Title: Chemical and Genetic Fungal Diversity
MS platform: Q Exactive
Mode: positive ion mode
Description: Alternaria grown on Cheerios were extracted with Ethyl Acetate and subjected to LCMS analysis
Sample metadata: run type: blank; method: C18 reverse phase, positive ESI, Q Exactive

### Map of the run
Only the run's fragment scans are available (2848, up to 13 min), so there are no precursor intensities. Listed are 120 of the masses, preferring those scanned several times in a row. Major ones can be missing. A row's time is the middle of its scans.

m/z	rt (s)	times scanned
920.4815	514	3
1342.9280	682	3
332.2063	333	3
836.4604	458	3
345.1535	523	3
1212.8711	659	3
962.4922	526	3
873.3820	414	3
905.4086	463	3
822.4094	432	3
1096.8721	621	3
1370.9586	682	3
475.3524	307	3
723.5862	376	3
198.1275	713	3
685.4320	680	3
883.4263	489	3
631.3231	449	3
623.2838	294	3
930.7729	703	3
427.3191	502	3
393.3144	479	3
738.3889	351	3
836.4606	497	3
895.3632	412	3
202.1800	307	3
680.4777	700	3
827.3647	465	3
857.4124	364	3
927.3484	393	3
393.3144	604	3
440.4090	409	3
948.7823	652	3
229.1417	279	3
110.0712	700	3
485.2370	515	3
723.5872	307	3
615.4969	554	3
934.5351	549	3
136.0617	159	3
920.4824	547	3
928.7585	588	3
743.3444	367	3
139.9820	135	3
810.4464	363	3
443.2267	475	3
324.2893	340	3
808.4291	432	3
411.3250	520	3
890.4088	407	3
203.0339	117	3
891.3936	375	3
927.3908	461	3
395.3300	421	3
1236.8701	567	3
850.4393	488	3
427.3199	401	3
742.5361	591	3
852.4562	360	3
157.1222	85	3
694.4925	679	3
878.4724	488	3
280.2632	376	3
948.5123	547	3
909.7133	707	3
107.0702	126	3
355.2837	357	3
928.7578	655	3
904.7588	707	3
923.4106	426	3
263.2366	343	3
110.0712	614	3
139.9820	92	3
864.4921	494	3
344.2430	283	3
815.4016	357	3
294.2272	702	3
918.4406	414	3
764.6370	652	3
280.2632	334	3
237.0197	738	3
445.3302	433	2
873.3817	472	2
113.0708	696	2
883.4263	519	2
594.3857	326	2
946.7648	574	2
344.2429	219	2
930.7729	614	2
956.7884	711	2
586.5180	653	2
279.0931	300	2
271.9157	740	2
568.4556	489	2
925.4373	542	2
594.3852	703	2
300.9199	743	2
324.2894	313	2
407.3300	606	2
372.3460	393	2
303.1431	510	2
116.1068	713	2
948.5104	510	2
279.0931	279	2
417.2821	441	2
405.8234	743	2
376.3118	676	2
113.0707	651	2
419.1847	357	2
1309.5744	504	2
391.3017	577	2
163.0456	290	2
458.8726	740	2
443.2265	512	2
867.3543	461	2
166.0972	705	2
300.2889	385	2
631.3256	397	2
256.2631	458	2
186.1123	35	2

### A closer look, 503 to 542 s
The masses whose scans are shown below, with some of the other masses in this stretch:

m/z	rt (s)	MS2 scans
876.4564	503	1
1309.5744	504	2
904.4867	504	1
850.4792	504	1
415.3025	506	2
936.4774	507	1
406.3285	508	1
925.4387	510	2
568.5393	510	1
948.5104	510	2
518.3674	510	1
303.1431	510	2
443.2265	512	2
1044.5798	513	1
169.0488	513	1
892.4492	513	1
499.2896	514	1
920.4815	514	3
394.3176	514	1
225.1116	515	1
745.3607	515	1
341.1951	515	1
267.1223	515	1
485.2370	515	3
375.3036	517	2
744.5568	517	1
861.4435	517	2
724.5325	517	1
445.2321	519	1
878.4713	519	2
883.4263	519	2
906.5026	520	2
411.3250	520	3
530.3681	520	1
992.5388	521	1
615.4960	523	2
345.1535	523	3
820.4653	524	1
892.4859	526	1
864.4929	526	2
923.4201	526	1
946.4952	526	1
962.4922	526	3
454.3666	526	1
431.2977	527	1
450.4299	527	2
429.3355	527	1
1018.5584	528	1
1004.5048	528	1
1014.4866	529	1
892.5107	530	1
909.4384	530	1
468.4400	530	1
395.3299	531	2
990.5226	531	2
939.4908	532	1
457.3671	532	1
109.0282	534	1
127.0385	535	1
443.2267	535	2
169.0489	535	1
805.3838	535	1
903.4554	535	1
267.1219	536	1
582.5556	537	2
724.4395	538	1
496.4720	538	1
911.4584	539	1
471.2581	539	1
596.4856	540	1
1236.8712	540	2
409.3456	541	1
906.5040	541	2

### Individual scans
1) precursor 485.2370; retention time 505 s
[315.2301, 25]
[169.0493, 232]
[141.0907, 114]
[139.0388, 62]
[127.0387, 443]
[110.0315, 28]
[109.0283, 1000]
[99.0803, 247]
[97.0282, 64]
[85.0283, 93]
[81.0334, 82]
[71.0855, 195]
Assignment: Assigned product ions: 127.0387 C6H7O3+, 109.0283 C6H5O2+. Tentative composition C24H37O10+. (p = 0.83)

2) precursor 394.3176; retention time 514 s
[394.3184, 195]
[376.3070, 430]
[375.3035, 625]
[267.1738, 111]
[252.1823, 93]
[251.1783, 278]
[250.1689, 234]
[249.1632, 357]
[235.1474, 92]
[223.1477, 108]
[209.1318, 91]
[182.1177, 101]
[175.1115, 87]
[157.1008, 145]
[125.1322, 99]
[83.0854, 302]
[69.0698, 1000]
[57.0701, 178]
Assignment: Precursor loses H2O to 376.3070. Small ions: 157.1008 C12H13+, 125.1322 C9H17+, 83.0854 C6H11+, 69.0698 C5H9+, 57.0701 C4H9+.

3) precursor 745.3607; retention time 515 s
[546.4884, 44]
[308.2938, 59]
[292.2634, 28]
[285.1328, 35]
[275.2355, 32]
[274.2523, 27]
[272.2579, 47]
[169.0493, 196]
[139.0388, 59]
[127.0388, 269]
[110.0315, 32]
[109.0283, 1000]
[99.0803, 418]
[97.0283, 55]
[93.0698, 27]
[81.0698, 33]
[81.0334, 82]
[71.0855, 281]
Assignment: Small ions: 169.0493 C8H9O4+, 127.0388 C6H7O3+, 109.0283 C6H5O2+, 99.0803 C6H11O+, 71.0855 C5H11+.

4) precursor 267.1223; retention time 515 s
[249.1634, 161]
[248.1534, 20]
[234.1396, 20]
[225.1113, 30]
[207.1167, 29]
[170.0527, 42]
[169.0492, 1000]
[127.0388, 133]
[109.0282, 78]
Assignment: Assigned ions: 169.0492 C8H9O4+, 127.0388 C6H7O3+, 109.0282 C6H5O2+. Likely formula C14H18O5 ([M+H]+, ion C14H19O5+). (p = 0.99)

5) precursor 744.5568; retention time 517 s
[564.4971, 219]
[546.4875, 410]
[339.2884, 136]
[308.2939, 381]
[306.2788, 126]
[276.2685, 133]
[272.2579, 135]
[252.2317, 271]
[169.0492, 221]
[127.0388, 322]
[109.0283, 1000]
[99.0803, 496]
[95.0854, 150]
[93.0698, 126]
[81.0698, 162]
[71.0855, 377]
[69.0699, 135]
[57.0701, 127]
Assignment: Small ions: 127.0388 C6H7O3+, 109.0283 C6H5O2+, 99.0803 C6H11O+, 81.0698 C6H9+, 71.0855 C5H11+. Tentative formulas, best first: C48H74NO5+ 0.13.

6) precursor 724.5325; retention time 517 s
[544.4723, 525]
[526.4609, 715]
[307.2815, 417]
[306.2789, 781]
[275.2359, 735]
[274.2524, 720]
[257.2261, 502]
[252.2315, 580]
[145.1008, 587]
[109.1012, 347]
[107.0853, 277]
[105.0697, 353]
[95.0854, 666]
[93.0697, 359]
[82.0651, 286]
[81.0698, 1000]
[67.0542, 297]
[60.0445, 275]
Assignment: Likely the lipid HexCer 35:4;O3 (C41H73NO9, [M+H]+). (p = 0.78)

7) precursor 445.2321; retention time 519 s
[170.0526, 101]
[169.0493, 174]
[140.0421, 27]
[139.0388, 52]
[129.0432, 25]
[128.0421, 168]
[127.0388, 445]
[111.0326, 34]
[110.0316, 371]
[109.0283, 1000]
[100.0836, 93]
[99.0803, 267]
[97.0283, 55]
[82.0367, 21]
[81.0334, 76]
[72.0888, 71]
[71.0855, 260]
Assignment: Small ions: 169.0493 C8H9O4+, 127.0388 C6H7O3+, 109.0283 C6H5O2+, 99.0803 C6H11O+, 71.0855 C5H11+. Tentative formulas, best first: C24H33N2O6+ 0.48.

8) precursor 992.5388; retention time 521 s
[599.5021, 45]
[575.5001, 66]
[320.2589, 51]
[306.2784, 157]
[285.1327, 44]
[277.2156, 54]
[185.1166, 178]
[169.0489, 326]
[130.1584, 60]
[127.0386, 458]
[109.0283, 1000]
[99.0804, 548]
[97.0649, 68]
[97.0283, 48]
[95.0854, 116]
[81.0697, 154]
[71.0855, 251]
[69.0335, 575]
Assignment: Tentative composition C48H82NO20+. (p = 0.80)

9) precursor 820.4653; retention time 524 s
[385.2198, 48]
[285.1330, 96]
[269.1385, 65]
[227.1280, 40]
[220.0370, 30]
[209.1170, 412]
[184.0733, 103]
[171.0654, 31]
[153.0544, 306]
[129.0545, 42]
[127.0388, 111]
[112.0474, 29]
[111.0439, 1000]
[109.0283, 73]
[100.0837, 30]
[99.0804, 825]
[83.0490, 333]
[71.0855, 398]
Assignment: Small ions: 153.0544 C8H9O3+, 111.0439 C6H7O2+, 99.0804 C6H11O+, 83.0490 C5H7O+, 71.0855 C5H11+.

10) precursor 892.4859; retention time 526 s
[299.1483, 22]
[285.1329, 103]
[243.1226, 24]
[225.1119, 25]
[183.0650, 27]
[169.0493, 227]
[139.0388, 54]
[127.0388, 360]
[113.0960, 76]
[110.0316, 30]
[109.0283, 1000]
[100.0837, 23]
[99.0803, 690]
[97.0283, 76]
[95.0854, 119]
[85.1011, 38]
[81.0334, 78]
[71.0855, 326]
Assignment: Small ions: 169.0493 C8H9O4+, 127.0388 C6H7O3+, 109.0283 C6H5O2+, 99.0803 C6H11O+, 71.0855 C5H11+.

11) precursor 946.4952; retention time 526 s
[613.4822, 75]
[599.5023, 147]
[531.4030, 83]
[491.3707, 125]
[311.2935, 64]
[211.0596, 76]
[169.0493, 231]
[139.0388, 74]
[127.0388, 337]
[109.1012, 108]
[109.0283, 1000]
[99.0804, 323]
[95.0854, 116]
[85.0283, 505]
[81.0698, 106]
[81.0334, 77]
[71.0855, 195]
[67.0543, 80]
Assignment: Small ions: 169.0493 C8H9O4+, 127.0388 C6H7O3+, 109.0283 C6H5O2+, 99.0804 C6H11O+, 85.0283 C4H5O2+.

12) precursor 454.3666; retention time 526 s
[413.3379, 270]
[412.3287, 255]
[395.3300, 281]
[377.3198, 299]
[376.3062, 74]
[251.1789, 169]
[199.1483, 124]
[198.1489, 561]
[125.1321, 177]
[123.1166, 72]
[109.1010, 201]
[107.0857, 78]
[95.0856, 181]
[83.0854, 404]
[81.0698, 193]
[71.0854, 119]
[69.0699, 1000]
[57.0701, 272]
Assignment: Fragment formulas: 395.3300 C28H43O+, 377.3198 C28H41+, 198.1489 C11H20NO2+, 83.0854 C6H11+, 69.0699 C5H9+, 57.0701 C4H9+. Tentative composition C30H48NO2+. (p = 0.59)

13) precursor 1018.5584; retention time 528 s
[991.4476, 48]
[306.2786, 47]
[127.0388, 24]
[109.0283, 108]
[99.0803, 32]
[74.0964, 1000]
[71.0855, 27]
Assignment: Small ions: 109.0283 C6H5O2+, 74.0964 C4H12N+.

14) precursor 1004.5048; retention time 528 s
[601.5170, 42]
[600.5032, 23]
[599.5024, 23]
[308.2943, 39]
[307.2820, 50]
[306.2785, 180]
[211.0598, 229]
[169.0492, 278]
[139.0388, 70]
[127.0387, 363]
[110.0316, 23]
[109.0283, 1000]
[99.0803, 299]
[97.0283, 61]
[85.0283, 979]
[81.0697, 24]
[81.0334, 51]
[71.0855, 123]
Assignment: Assigned ions: 127.0387 C6H7O3+, 109.0283 C6H5O2+, 99.0803 C6H11O+, 85.0283 C4H5O2+. Likely formula C48H74O21 ([M+NH4]+, ion C48H78NO21+). (p = 0.95)

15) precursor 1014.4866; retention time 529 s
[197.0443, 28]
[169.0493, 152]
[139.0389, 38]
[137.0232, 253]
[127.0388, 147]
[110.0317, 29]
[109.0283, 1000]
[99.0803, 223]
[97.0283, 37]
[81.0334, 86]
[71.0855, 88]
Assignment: Small ions: 169.0493 C8H9O4+, 127.0388 C6H7O3+, 109.0283 C6H5O2+, 99.0803 C6H11O+, 71.0855 C5H11+.

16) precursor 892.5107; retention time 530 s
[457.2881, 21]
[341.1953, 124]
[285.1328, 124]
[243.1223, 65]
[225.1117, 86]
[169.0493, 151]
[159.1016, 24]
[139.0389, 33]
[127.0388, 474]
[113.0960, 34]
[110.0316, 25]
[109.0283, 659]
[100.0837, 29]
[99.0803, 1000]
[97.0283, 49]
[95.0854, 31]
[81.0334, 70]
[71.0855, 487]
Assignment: Small ions: 169.0493 C8H9O4+, 127.0388 C6H7O3+, 109.0283 C6H5O2+, 99.0803 C6H11O+, 71.0855 C5H11+.

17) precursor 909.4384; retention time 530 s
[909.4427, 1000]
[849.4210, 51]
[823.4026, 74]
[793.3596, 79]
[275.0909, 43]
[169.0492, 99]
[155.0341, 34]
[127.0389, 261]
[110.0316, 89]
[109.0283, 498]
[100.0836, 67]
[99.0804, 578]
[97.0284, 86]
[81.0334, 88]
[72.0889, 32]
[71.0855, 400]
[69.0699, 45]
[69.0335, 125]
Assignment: Small ions: 127.0389 C6H7O3+, 109.0283 C6H5O2+, 99.0804 C6H11O+, 71.0855 C5H11+, 69.0335 C4H5O+.

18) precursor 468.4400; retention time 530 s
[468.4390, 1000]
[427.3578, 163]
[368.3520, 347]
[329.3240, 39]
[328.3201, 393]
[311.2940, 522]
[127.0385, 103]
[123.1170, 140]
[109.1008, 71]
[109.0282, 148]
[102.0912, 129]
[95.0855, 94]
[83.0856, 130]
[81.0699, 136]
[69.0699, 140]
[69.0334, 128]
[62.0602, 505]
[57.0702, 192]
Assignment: Likely formula C29H57NO3 ([M+H]+, ion C29H58NO3+). (p = 0.90).
Ranked candidates for C29H57NO3 [M+H]+: CCCCCCCCCCCCCCCCCC(=O)OCCN1C(C)(C)CC(O)CC1(C)C 0.49; not listed 0.51

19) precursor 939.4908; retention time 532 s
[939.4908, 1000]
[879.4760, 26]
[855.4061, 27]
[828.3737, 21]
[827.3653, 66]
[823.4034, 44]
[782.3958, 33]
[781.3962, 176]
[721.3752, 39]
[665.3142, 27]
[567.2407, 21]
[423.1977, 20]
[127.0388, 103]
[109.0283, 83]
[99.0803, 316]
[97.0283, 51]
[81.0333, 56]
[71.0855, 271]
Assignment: Assigned ions: 781.3962 C38H62NaO15+, 99.0803 C6H11O+, 71.0855 C5H11+. Likely formula C46H76O18 ([M+Na]+, ion C46H76NaO18+). (p = 0.91) Class: Saccharolipids.

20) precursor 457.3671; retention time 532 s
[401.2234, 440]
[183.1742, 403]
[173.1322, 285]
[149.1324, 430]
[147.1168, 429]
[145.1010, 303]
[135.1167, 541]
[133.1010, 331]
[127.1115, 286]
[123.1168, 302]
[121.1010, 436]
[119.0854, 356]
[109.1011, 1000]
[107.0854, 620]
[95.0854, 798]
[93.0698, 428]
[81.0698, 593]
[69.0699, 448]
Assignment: Likely formula C30H48O3 ([M+H]+, ion C30H49O3+). (p = 0.84)

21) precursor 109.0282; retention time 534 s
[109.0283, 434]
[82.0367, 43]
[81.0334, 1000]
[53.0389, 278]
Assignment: The ion is C6H5O2+. (p = 1.00)

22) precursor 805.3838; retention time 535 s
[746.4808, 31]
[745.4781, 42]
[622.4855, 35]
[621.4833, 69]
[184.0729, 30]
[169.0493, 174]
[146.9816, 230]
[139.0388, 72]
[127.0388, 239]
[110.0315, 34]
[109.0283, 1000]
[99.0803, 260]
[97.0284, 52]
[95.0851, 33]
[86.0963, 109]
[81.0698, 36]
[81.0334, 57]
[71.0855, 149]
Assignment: Small ions: 169.0493 C8H9O4+, 127.0388 C6H7O3+, 109.0283 C6H5O2+, 99.0803 C6H11O+, 71.0855 C5H11+.

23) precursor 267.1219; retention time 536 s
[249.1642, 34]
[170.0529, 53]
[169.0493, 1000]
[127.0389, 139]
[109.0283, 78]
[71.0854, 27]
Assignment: Likely formula C14H18O5 ([M+H]+, ion C14H19O5+). (p = 0.99)

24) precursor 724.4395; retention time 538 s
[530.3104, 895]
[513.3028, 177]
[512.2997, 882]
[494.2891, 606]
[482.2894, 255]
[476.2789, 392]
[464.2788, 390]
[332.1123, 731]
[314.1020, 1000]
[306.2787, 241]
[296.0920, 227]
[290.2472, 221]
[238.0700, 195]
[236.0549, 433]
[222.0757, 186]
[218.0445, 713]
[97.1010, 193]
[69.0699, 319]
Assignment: Small ions: 97.1010 C7H13+, 69.0699 C5H9+. Tentative formulas, best first: C42H62NO9+ 0.35.

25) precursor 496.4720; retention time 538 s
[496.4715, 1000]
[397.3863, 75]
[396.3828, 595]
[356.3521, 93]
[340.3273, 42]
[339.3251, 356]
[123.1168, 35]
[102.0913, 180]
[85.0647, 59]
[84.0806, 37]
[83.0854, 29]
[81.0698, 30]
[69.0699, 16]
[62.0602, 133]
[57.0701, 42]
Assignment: Fragments: 396.3828 C25H50NO2+, 339.3251 C22H43O2+. Likely formula C31H61NO3 ([M+H]+, ion C31H62NO3+). (p = 0.90).
Ranked candidates for C31H61NO3 [M+H]+: CCCCCCCCCCCCCCCCCCCC(=O)OCCN1C(C)(C)CC(O)CC1(C)C (in silico) 0.15; not listed 0.85

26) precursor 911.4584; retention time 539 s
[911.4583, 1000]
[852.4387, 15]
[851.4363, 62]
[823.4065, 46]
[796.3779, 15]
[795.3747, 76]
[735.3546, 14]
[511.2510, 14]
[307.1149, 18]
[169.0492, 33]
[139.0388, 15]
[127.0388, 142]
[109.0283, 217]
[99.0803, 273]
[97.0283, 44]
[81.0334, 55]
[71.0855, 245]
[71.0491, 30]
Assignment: Precursor loses C2H4O2 to 851.4363. Assigned product ions: 109.0283 C6H5O2+, 99.0803 C6H11O+, 71.0855 C5H11+. Likely formula C44H72O18 ([M+Na]+, ion C44H72NaO18+). (p = 0.81)

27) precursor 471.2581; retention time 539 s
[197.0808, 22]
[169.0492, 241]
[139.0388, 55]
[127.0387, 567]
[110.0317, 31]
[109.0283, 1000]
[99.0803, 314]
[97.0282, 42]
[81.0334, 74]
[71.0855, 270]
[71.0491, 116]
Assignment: Tentative composition C24H39O9+. (p = 0.84)

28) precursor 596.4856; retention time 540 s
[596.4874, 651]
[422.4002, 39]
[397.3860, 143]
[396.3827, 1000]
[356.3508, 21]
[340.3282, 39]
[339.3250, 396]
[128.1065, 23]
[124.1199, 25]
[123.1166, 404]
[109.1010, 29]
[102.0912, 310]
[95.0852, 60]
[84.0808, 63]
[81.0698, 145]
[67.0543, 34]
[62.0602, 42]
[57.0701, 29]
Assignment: Likely formula C35H65NO6 ([M+H]+, ion C35H66NO6+). (p = 0.79). Class: Fatty Acyls.
Ranked candidates for C35H65NO6 [M+H]+: CCCCCCCCCCCCCCCCCCCC(=O)OCCN1C(C)(C)CC(OC(=O)CCC(=O)O)CC1(C)C (in silico) 0.15; not listed 0.85

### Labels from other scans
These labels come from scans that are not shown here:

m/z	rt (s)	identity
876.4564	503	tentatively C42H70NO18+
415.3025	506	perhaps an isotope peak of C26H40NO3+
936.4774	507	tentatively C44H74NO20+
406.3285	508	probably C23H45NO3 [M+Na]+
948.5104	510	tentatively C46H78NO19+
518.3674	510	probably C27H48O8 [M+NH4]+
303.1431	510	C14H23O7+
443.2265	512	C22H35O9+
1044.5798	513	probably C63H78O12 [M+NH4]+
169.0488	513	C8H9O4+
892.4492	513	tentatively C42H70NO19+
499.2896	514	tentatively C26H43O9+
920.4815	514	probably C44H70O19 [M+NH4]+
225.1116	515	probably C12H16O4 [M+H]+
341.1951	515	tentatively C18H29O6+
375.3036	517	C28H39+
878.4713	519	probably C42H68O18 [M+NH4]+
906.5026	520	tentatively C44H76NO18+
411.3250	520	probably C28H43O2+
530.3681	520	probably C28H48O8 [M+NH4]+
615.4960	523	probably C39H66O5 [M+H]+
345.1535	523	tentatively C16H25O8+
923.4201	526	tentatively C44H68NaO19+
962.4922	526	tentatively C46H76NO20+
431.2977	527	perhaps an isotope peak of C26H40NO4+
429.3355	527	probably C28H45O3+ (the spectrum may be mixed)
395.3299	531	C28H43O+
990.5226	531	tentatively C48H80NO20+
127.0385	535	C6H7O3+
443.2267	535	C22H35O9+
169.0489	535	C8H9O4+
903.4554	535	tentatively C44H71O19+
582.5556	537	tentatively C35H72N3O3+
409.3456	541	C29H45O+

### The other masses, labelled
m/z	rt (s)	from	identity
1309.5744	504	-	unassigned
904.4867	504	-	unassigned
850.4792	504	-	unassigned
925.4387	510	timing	probably [M+Na]+ of the molecule that gives 920.4815 (C44H70O19)
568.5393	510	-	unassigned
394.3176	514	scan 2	unassigned
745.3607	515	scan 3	unassigned
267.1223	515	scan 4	probably C14H18O5 [M+H]+
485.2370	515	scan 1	tentatively C24H37O10+
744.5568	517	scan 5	unassigned
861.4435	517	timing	probably [M+H]+ of the molecule that gives 878.4713 (C42H68O18)
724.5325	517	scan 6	likely HexCer 35:4;O3, C41H73NO9 [M+H]+
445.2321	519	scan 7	unassigned
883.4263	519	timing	probably [M+Na]+ of the molecule that gives 878.4713 (C42H68O18)
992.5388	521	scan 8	tentatively C48H82NO20+
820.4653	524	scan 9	unassigned
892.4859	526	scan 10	unassigned
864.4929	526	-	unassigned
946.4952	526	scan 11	unassigned
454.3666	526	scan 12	tentatively C30H48NO2+
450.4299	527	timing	probably [M+H-H2O]+ of the molecule that gives 468.4400 (C29H57NO3)
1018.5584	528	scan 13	unassigned
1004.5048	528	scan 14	probably C48H74O21 [M+NH4]+
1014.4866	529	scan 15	unassigned
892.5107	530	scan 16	unassigned
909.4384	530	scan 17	unassigned
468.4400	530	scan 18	probably C29H57NO3 [M+H]+
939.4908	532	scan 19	probably C46H76O18 [M+Na]+
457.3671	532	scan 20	probably C30H48O3 [M+H]+
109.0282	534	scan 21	C6H5O2+
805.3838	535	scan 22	unassigned
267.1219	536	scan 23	probably C14H18O5 [M+H]+
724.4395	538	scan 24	unassigned
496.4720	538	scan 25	probably C31H61NO3 [M+H]+
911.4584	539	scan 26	probably C44H72O18 [M+Na]+
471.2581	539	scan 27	tentatively C24H39O9+
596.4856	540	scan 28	probably C35H65NO6 [M+H]+
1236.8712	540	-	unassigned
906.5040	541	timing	probably [M+NH4]+ of the molecule that gives 911.4584 (C44H72O18)

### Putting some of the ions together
- At 514 s, 2 masses probably come from one molecule, C44H70O19: 920.4815 [M+NH4]+ and 925.4387 [M+Na]+.
- At 519 s, 3 masses probably come from one molecule, C42H68O18: 878.4713 [M+NH4]+, 861.4435 [M+H]+ and 883.4263 [M+Na]+.
- At 530 s, 2 masses probably come from one molecule, C29H57NO3: 468.4400 [M+H]+ and 450.4299 [M+H-H2O]+.
- At 539 s, 2 masses probably come from one molecule, C44H72O18: 911.4584 [M+Na]+ and 906.5040 [M+NH4]+.